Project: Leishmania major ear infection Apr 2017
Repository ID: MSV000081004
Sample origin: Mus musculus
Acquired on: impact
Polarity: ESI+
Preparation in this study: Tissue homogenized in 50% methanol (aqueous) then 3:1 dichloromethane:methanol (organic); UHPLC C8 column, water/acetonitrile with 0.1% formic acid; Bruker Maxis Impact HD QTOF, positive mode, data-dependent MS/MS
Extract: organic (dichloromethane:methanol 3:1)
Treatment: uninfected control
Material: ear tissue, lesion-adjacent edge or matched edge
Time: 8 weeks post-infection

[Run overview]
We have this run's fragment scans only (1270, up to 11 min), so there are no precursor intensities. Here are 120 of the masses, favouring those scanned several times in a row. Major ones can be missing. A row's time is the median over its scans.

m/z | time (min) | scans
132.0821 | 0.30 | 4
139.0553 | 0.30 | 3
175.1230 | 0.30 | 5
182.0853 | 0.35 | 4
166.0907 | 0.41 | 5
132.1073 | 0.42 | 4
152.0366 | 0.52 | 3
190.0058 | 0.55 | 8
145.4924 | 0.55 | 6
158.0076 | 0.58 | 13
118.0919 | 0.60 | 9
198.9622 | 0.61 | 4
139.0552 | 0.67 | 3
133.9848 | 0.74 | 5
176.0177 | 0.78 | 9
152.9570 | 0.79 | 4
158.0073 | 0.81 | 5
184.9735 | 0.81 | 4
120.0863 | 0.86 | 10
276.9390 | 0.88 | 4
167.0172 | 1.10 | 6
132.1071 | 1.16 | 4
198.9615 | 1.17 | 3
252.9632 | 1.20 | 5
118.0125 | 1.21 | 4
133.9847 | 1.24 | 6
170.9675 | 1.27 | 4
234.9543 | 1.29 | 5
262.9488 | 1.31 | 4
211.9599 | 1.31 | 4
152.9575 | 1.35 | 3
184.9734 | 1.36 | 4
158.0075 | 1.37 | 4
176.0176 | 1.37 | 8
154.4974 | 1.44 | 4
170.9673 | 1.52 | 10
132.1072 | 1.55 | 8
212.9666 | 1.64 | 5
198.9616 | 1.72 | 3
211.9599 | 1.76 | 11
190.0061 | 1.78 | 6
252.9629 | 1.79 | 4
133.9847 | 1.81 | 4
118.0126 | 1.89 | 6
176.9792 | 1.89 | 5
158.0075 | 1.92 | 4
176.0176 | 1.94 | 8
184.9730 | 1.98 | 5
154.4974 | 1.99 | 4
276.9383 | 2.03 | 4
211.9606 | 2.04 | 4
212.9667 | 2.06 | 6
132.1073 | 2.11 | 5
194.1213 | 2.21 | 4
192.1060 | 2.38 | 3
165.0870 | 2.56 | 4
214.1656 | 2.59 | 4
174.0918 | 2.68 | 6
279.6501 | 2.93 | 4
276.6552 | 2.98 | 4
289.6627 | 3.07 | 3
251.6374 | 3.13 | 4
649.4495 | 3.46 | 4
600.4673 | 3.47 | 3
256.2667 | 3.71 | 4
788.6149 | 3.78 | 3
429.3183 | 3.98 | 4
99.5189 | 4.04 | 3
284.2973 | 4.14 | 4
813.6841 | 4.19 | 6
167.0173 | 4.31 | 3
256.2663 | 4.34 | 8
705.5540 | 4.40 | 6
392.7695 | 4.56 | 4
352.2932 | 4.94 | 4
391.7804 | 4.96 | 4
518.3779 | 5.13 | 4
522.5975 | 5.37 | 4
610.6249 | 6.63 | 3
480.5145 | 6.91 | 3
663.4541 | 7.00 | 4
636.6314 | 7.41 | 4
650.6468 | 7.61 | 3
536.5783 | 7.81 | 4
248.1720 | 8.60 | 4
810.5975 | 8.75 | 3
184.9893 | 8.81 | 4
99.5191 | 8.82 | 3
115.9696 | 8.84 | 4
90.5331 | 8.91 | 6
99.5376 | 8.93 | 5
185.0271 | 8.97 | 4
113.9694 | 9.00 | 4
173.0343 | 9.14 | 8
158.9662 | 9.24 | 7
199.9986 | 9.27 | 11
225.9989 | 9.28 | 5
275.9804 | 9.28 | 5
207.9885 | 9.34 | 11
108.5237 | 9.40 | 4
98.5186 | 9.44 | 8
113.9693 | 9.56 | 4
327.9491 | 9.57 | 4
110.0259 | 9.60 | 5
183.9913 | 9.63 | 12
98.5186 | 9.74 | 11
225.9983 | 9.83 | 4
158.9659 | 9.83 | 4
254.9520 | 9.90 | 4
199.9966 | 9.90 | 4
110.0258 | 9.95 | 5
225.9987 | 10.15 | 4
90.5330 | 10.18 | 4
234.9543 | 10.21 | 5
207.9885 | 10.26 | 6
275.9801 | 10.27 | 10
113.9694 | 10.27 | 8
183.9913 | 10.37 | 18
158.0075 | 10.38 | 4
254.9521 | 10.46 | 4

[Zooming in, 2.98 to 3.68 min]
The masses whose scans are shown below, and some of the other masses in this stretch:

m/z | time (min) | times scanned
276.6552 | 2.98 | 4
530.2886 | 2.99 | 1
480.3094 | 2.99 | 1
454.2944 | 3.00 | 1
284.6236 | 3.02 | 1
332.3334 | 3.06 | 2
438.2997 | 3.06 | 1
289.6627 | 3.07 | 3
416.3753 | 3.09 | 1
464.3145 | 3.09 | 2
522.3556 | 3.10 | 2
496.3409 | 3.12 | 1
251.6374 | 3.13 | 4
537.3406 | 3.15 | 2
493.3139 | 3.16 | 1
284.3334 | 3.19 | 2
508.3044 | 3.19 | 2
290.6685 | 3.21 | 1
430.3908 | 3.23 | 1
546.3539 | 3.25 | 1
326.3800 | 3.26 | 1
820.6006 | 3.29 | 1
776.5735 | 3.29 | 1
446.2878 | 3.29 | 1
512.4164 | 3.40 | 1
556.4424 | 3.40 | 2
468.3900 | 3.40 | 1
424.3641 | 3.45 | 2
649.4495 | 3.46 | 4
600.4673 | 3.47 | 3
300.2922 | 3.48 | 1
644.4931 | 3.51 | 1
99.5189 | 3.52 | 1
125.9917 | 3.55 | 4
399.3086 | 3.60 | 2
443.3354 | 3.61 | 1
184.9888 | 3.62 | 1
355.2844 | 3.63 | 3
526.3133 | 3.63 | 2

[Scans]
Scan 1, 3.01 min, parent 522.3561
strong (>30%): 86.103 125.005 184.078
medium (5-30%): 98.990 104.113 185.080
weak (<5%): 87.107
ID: The ion is C26H53NO7P+. Some main peaks are unassigned, so the spectrum may be mixed.

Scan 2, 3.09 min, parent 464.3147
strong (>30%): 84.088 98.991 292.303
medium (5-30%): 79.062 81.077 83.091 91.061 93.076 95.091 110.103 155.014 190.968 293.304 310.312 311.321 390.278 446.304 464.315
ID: Likely the lipid LPE O-18:2 (C23H46NO6P, [M+H]+).

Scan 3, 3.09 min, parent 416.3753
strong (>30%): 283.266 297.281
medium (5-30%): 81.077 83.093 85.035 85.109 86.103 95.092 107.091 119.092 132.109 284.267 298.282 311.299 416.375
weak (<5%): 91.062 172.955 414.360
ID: Candidate ion formulas, none certain: C24H50NO4+ 0.14. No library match.

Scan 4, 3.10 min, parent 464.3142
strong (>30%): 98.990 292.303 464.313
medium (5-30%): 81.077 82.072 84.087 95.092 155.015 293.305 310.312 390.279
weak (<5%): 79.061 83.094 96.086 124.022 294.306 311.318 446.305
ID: Likely the lipid LPE O-18:2 (C23H46NO6P, [M+H]+). A better scan would help confirm this.
Peaks: 464.313 precursor | 446.305 C23H45NO5P+ (loss of H2O) | 390.279 C20H41NO4P+ (loss of C3H6O2) | 310.312 C20H40NO+ (loss of C3H7O5P) | 292.303 C20H38N+ (loss of C3H9O6P)

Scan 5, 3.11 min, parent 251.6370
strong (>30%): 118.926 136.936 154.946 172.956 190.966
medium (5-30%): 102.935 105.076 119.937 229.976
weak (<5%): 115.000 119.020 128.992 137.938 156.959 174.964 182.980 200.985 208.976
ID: Reads as inorganic or metal-containing ion.

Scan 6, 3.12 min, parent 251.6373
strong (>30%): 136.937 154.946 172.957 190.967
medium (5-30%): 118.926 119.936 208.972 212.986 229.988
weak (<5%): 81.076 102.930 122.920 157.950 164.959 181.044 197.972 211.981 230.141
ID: Reads as inorganic or metal-containing ion.

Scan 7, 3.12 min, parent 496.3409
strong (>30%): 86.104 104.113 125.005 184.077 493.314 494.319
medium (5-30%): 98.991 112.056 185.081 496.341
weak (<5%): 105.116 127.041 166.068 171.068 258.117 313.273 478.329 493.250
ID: The ion is C24H51NO7P+.

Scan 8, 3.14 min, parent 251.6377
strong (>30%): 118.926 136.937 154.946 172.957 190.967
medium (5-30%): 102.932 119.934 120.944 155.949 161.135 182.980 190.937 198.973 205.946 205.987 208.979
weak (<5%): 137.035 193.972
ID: Reads as inorganic or metal-containing ion.

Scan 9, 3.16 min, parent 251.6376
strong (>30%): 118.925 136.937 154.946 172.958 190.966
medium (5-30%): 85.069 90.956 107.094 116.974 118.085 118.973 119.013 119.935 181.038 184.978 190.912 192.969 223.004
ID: Reads as inorganic or metal-containing ion.

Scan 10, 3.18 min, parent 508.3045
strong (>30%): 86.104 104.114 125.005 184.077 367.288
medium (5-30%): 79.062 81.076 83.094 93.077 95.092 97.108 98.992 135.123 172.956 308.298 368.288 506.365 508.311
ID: The ion is C24H47NO8P+.

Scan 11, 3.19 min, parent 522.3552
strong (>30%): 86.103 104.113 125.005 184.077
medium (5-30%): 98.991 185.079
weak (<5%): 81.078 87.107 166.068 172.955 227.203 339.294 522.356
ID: The ion is C26H53NO7P+. A better scan would help confirm this. Some main peaks are unassigned, so the spectrum may be mixed.

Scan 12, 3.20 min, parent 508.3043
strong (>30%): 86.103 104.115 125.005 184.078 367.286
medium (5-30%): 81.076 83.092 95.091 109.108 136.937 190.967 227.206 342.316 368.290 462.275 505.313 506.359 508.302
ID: The ion is C24H47NO8P+.

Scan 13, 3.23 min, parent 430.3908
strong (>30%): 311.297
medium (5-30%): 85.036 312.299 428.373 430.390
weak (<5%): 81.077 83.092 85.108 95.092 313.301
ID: Tentatively bis(2-hydroxyethyl)-methyl-(2-octadecanoyloxyethyl)azanium, CCCCCCCCCCCCCCCCCC(=O)OCC[N+](C)(CCO)CCO or a related isomer (C25H52NO4, [M]+).
Peaks: 430.390 precursor | 311.297 C20H39O2+ (loss of C5H13NO2)

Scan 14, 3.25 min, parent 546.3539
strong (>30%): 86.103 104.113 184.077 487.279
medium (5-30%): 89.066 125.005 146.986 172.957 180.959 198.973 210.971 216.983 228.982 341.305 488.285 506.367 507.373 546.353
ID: Best ion formula, uncertain: C26H54NNaO7P+. Some main peaks are unassigned, so the spectrum may be mixed.

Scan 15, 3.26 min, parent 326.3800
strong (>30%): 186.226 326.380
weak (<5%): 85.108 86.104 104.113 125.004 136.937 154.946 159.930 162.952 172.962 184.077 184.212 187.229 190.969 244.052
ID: Best ion formula, uncertain: C22H48N+.

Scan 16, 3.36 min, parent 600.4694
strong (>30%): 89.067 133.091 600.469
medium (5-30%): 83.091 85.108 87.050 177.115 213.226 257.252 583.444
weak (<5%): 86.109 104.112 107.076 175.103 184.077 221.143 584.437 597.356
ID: The ion is C30H66NO10+. Some main peaks are unassigned, so the spectrum may be mixed.

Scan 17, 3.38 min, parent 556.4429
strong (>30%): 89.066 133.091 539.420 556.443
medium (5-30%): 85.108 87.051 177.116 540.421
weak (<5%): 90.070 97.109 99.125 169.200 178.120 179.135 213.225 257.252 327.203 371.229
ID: Best ion formula, uncertain: C28H62NO9+. This spectrum alone may not be enough to confirm it. Some main peaks are unassigned, so the spectrum may be mixed.

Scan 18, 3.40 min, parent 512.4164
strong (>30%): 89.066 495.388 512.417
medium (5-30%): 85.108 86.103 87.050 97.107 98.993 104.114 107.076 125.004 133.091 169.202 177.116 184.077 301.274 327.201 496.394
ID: Best ion formula, uncertain: C26H58NO8+.

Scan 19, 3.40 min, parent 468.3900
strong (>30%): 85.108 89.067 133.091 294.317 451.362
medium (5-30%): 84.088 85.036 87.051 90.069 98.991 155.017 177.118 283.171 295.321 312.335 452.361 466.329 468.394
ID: Best ion formula, uncertain: C24H54NO7+. Some main peaks are unassigned, so the spectrum may be mixed.

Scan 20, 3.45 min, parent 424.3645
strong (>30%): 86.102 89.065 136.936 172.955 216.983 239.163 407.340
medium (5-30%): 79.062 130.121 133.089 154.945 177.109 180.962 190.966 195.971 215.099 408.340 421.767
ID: Best ion formula, uncertain: C22H50NO6+. This spectrum alone may not be enough to confirm it. Some main peaks are unassigned, so the spectrum may be mixed.

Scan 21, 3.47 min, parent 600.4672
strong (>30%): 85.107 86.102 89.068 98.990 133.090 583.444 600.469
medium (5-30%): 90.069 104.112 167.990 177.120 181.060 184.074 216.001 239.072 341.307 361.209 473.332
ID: The ion is C30H66NO10+. A better scan would help confirm this. Some main peaks are unassigned, so the spectrum may be mixed.

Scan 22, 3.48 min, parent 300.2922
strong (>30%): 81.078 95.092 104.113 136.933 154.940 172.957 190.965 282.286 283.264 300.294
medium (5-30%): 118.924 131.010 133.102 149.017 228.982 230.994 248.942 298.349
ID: No formula scored well. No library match.

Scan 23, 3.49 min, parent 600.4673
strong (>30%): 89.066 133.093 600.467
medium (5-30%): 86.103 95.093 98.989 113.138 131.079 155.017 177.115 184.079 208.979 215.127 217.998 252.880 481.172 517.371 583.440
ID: Best ion formula, uncertain: C30H66NO10+. A better scan would help confirm this. Some main peaks are unassigned, so the spectrum may be mixed.

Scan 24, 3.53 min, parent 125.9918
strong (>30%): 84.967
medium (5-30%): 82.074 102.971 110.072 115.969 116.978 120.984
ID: Reads as inorganic or metal-containing ion.

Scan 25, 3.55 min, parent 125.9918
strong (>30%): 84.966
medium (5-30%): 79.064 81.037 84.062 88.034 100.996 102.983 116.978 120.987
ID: Reads as inorganic or metal-containing ion.

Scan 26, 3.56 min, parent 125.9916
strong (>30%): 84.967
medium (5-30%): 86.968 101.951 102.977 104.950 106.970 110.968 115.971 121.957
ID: Reads as inorganic or metal-containing ion. A better scan would help confirm this.

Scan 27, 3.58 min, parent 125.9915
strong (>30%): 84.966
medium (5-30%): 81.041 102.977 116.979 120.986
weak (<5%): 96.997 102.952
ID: Reads as inorganic or metal-containing ion.

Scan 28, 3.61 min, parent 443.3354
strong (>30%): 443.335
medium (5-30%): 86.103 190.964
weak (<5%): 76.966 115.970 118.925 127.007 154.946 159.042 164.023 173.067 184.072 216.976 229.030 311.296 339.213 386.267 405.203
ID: Mass differences fit C5H8O4 to 311.296. No formula scored well. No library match.

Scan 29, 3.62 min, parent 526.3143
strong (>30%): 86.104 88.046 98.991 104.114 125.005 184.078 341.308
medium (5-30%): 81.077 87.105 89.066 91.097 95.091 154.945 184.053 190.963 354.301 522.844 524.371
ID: Best ion formula, uncertain: C24H49NO9P+. Some main peaks are unassigned, so the spectrum may be mixed.

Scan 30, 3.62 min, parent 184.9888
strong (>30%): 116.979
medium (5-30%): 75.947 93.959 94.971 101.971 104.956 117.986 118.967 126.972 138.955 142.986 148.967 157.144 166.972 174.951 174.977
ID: Reads as inorganic or metal-containing ion. A better scan would help confirm this.

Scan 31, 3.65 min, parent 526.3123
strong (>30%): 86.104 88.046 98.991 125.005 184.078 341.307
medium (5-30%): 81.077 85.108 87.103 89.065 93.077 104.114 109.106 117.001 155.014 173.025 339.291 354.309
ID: The ion is C24H49NO9P+. Some main peaks are unassigned, so the spectrum may be mixed.

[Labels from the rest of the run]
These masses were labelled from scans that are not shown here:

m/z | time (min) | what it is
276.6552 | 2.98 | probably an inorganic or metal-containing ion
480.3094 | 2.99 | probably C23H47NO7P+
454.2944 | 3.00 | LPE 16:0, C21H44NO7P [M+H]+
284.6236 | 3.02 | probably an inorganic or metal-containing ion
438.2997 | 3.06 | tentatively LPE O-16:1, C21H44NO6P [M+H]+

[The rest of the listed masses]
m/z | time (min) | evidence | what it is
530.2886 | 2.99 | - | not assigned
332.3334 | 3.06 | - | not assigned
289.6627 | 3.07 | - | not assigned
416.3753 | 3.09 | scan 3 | not assigned
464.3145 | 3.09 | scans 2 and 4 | likely LPE O-18:2, C23H46NO6P [M+H]+
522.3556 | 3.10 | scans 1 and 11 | probably C26H53NO7P+ (the spectrum may be mixed)
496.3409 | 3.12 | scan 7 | probably C24H51NO7P+
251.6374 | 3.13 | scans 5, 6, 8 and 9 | probably an inorganic or metal-containing ion
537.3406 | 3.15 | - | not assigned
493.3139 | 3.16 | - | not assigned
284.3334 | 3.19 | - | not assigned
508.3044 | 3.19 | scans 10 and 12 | probably C24H47NO8P+
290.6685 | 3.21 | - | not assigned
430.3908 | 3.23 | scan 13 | tentatively bis(2-hydroxyethyl)-methyl-(2-octadecanoyloxyethyl)azanium or an isomer, C25H52NO4 [M]+, usually a lab contaminant
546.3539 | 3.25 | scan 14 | tentatively C26H54NNaO7P+ (the spectrum may be mixed)
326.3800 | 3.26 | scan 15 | tentatively C22H48N+
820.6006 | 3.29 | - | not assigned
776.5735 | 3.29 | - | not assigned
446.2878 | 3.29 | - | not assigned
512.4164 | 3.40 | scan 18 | tentatively C26H58NO8+, in a PEG-type series, so probably a contaminant
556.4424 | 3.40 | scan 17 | tentatively C28H62NO9+ (the spectrum may be mixed), in a PEG-type series, so probably a contaminant
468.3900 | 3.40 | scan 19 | tentatively C24H54NO7+ (the spectrum may be mixed), in a PEG-type series, so probably a contaminant
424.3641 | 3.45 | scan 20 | tentatively C22H50NO6+ (the spectrum may be mixed), in a PEG-type series, so probably a contaminant
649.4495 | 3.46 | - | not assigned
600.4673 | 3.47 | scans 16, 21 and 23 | probably C30H66NO10+ (the spectrum may be mixed), in a PEG-type series, so probably a contaminant
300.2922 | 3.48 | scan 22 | not assigned
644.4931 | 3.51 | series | probably a PEG-type polymer or detergent, in a series 44.026 Da apart in neutral mass
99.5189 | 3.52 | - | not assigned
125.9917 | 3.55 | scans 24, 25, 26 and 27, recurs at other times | probably an inorganic or metal-containing ion (perhaps background, or a peak's tail)
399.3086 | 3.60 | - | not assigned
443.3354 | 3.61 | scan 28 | not assigned
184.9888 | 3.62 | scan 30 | probably an inorganic or metal-containing ion
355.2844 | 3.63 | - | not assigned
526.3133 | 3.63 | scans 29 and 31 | tentatively C24H49NO9P+ (the spectrum may be mixed)